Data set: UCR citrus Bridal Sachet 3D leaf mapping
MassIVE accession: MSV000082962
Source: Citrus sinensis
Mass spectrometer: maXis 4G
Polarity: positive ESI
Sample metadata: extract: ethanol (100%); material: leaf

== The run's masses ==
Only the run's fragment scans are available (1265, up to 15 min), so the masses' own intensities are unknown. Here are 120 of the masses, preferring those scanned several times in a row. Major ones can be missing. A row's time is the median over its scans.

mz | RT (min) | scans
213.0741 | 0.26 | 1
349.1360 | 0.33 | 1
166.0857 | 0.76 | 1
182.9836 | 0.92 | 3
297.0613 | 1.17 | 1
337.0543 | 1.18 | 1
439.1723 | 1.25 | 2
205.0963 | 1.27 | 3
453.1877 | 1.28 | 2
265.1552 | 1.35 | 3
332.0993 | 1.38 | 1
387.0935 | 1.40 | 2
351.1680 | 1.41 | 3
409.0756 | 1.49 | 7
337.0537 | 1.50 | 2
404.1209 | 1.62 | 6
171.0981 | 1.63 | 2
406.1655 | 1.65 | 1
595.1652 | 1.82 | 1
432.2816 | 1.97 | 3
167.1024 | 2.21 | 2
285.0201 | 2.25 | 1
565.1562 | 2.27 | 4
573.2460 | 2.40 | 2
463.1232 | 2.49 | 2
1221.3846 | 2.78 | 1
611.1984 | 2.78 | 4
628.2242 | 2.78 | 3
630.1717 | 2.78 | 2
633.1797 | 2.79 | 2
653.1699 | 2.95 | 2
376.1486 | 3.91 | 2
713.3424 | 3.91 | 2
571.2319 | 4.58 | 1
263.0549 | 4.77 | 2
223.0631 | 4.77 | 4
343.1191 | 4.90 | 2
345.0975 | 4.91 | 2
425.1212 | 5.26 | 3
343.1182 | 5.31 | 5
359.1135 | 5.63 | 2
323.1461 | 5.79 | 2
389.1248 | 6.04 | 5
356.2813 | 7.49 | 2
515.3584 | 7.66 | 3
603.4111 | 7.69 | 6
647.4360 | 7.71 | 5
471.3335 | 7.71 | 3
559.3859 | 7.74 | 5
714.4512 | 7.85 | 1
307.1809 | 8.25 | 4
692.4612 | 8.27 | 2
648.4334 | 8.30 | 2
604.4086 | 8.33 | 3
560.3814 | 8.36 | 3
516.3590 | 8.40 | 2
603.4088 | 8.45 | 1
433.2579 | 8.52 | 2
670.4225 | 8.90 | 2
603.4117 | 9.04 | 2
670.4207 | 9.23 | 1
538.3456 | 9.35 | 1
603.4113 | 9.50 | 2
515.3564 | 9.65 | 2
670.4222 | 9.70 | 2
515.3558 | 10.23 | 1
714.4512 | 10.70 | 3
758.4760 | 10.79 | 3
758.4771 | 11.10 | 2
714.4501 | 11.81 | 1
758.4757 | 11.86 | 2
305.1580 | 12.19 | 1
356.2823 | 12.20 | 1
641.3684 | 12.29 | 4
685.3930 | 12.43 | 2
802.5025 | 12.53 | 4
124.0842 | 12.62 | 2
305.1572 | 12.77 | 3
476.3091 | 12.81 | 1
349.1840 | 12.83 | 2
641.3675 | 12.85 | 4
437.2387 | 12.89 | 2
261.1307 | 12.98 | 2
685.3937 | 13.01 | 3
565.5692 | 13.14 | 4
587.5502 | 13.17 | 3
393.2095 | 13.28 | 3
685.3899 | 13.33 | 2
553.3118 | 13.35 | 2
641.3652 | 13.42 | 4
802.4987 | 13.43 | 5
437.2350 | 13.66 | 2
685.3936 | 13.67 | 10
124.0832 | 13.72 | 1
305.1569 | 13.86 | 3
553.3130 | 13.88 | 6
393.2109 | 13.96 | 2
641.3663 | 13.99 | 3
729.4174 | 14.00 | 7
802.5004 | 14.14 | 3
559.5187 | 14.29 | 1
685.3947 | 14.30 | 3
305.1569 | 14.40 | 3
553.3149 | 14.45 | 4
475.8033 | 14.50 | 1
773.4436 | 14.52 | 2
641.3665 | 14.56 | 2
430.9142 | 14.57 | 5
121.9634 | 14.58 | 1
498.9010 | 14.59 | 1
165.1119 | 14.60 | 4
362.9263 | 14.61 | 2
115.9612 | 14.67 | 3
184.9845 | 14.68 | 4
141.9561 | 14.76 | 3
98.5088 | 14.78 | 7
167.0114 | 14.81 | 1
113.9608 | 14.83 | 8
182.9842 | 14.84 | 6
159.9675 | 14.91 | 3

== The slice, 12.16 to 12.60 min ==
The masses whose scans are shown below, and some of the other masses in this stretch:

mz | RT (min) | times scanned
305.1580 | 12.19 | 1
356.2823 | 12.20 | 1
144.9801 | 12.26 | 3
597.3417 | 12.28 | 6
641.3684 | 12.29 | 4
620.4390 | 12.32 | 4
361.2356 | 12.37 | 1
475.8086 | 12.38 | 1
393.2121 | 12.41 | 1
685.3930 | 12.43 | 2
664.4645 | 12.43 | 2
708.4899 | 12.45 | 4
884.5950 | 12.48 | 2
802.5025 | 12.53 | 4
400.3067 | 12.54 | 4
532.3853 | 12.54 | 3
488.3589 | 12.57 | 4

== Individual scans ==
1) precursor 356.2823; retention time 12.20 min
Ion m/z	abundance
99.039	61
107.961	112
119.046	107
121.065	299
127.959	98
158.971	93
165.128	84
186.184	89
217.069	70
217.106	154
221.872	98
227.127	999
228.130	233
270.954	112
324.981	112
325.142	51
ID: [M+NH4]+ of C20H34O4, probably CC(C)(C)CC(C)(C)c1ccc(OCCOCCOCCO)cc1. This scan alone may not settle the call.
Annotated peaks: m/z 227.127 C12H19O4+ | m/z 186.184 C11H24NO+ | m/z 165.128 C11H17O+
Possible structures for C20H34O4 [M+NH4]+ (probability): CC(C)(C)CC(C)(C)c1ccc(OCCOCCOCCO)cc1 0.71 | not listed 0.29

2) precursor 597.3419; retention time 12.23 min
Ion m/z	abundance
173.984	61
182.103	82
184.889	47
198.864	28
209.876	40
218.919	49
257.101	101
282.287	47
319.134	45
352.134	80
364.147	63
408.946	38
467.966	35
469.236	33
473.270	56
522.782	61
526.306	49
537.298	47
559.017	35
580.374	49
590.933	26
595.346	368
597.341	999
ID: The ion is C30H54KO9+. Another ion of the same compound would help confirm this.

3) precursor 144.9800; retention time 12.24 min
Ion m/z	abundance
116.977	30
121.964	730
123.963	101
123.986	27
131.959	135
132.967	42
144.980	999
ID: Reads as inorganic or metal-containing ion. This scan alone may not settle the call.

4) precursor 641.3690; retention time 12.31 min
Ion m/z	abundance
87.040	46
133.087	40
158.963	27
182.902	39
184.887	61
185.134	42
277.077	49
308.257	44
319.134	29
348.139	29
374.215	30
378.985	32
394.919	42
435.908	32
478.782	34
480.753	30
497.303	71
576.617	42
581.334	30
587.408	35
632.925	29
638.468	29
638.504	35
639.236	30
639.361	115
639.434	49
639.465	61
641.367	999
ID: The ion is C32H58KO10+. Another ion of the same compound would help confirm this.

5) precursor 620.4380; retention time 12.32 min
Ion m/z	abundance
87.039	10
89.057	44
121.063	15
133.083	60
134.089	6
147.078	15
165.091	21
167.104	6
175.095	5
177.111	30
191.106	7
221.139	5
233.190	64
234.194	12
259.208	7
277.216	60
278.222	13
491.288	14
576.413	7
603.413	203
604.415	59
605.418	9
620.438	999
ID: [M+NH4]+ of C32H58O10; best candidate, uncertain: Igepal CA, CC(C)(C)CC(C)(C)c1ccc(OCCOCCOCCOCCOCCOCCOCCOCCOCCO)cc1. Likely class: Benzene and substituted derivatives.
Annotated peaks: m/z 620.438 C32H62NO10+ precursor | m/z 603.413 C32H59O10+ | m/z 491.288 C24H43O10+ | m/z 277.216 C18H29O2+ | m/z 177.111 C8H17O4+ | m/z 165.091 C10H13O2+
Possible structures for C32H58O10 [M+NH4]+ (probability): Igepal CA, CC(C)(C)CC(C)(C)c1ccc(OCCOCCOCCOCCOCCOCCOCCOCCOCCO)cc1 0.60 | CCCCCCCCc1ccc(OCCOCCOCCOCCOCCOCCOCCOCCOCCO)cc1 0.13 | not listed 0.27

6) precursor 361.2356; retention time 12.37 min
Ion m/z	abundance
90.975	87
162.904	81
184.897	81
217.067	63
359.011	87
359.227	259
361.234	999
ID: Ion formula probably C20H34NaO4+. This scan alone may not settle the call.

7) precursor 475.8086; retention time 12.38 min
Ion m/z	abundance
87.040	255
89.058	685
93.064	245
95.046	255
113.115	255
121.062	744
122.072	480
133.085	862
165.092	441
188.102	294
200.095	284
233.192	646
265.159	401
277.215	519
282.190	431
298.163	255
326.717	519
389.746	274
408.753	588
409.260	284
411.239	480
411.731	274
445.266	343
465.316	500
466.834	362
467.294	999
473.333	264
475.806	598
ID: By mass alone: 89.058 C4H9O2+. Possible markers: 89.058 (polyethylene glycol unit).

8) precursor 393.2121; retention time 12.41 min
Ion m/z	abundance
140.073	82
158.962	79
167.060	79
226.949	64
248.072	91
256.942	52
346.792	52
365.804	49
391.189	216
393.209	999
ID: Ion formula probably C16H34NaO9+. Another ion of the same compound would help confirm this.

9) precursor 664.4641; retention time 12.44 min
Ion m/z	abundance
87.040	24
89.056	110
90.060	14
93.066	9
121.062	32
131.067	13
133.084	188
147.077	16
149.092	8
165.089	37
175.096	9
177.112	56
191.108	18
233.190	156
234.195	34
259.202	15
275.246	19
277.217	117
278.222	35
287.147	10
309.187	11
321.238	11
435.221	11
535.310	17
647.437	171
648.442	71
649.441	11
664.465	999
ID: [M+NH4]+ of C34H62O11; best candidate, uncertain: Oxtoxynol-10, CC(C)(C)CC(C)(C)c1ccc(OCCOCCOCCOCCOCCOCCOCCOCCOCCOCCO)cc1. Likely class: Benzene and substituted derivatives.
Annotated peaks: m/z 664.465 C34H66NO11+ precursor | m/z 647.437 C34H63O11+ | m/z 535.310 C26H47O11+ | m/z 435.221 C20H35O10+ | m/z 321.238 C20H33O3+ | m/z 309.187 C14H29O7+ | m/z 287.147 C14H23O6+ | m/z 277.217 C18H29O2+ | m/z 259.202 C18H27O+ | m/z 191.108 C12H15O2+ | m/z 177.112 C8H17O4+ | m/z 175.096 C8H15O4+ | m/z 165.089 C10H13O2+
Possible structures for C34H62O11 [M+NH4]+ (probability): Oxtoxynol-10, CC(C)(C)CC(C)(C)c1ccc(OCCOCCOCCOCCOCCOCCOCCOCCOCCOCCO)cc1 0.59 | CCCCCCCCc1ccc(OCCOCCOCCOCCOCCOCCOCCOCCOCCOCCO)cc1 0.10 | CCCCCC(C)(C)c1ccc(OCCOCCOCCOCCOCCOCCOCCOCCOCCOCCO)cc1 0.04 | not listed 0.27

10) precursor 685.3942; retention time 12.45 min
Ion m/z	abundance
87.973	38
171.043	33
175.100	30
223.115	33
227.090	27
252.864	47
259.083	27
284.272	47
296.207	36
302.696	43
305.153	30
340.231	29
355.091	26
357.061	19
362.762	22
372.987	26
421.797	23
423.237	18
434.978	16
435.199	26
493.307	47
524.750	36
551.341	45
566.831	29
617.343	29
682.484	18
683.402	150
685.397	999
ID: Ion formula probably C34H62KO11+. Another ion of the same compound would help confirm this.

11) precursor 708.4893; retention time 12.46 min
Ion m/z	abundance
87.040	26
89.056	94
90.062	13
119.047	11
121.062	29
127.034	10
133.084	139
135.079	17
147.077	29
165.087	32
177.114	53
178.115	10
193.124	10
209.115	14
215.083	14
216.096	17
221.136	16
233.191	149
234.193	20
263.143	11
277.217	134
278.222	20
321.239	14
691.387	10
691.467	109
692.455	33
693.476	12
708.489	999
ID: The ion is C36H70NO12+. This scan alone may not settle the call.

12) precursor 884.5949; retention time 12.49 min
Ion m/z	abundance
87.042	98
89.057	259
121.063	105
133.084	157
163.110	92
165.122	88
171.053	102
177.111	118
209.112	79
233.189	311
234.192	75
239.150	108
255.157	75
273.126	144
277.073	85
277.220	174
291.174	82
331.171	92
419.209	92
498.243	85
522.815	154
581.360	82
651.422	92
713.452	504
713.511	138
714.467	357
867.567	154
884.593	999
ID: Mass differences fit NH3 to 867.567. By mass alone: 165.122 C6H17N2O3+.

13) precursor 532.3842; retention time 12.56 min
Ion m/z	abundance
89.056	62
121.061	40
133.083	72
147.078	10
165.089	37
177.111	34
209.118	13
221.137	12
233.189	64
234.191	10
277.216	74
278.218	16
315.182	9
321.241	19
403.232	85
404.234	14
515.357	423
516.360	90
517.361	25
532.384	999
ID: [M+NH4]+ of C28H50O8, probably CC(C)(C)CC(C)(C)c1ccc(OCCOCCOCCOCCOCCOCCOCCO)cc1. Likely class: Benzene and substituted derivatives.
Annotated peaks: m/z 532.384 C28H54NO8+ precursor | m/z 515.357 C28H51O8+ | m/z 403.232 C20H35O8+ | m/z 277.216 C18H29O2+ | m/z 165.089 C10H13O2+
Possible structures for C28H50O8 [M+NH4]+ (probability): CC(C)(C)CC(C)(C)c1ccc(OCCOCCOCCOCCOCCOCCOCCO)cc1 0.76 | CCCCCC(C)(C)c1ccc(OCCOCCOCCOCCOCCOCCOCCO)cc1 0.04 | not listed 0.20

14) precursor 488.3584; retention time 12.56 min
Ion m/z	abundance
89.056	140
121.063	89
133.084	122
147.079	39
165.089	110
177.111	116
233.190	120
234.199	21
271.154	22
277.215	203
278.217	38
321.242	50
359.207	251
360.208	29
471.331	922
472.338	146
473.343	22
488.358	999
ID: [M+NH4]+ of C26H46O7, probably CC(C)(C)CC(C)(C)c1ccc(OCCOCCOCCOCCOCCOCCO)cc1. Likely class: Benzene and substituted derivatives.
Annotated peaks: m/z 488.358 C26H50NO7+ precursor | m/z 471.331 C26H47O7+ | m/z 359.207 C18H31O7+ | m/z 165.089 C10H13O2+ | m/z 147.079 C10H11O+
Possible structures for C26H46O7 [M+NH4]+ (probability): CC(C)(C)CC(C)(C)c1ccc(OCCOCCOCCOCCOCCOCCO)cc1 0.76 | not listed 0.24

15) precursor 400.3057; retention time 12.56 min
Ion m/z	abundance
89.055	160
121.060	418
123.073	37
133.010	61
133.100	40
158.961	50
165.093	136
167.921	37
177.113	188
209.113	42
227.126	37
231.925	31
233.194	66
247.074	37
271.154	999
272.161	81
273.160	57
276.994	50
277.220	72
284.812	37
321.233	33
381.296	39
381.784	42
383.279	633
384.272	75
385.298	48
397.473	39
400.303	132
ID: The ion is C22H42NO5+. This scan alone may not settle the call.
Annotated peaks: m/z 400.303 C22H42NO5+ precursor | m/z 384.272 C21H38NO5+ | m/z 383.279 C22H39O5+ | m/z 271.154 C14H23O5+ | m/z 133.100 C10H13+

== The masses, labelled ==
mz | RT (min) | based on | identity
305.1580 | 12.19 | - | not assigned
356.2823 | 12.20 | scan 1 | likely CC(C)(C)CC(C)(C)c1ccc(OCCOCCOCCO)cc1, C20H34O4 [M+NH4]+, usually a lab contaminant
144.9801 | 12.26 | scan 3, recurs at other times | probably an inorganic or metal-containing ion (perhaps background, or a peak's tail)
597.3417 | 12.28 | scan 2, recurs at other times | probably C30H54KO9+ (perhaps background, or a peak's tail)
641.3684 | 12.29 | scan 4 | probably C32H58KO10+
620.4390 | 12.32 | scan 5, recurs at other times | tentatively Igepal CA, C32H58O10 [M+NH4]+, usually a lab contaminant (perhaps background, or a peak's tail)
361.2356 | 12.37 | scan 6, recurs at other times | tentatively C20H34NaO4+ (perhaps background, or a peak's tail)
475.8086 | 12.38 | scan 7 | not assigned
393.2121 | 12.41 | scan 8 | tentatively C16H34NaO9+, in a PEG-type series, so probably a contaminant
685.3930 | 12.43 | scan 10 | tentatively C34H62KO11+
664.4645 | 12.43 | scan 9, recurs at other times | tentatively Oxtoxynol-10, C34H62O11 [M+NH4]+, usually a lab contaminant (perhaps background, or a peak's tail)
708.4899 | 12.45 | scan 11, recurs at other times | probably C36H70NO12+ (perhaps background, or a peak's tail)
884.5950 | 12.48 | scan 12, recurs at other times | not assigned (perhaps background, or a peak's tail)
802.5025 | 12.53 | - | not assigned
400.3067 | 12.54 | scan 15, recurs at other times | probably C22H42NO5+ (perhaps background, or a peak's tail)
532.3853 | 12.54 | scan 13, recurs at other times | likely CC(C)(C)CC(C)(C)c1ccc(OCCOCCOCCOCCOCCOCCOCCO)cc1, C28H50O8 [M+NH4]+, usually a lab contaminant (perhaps background, or a peak's tail)
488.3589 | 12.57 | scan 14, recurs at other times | likely CC(C)(C)CC(C)(C)c1ccc(OCCOCCOCCOCCOCCOCCO)cc1, C26H46O7 [M+NH4]+, usually a lab contaminant (perhaps background, or a peak's tail)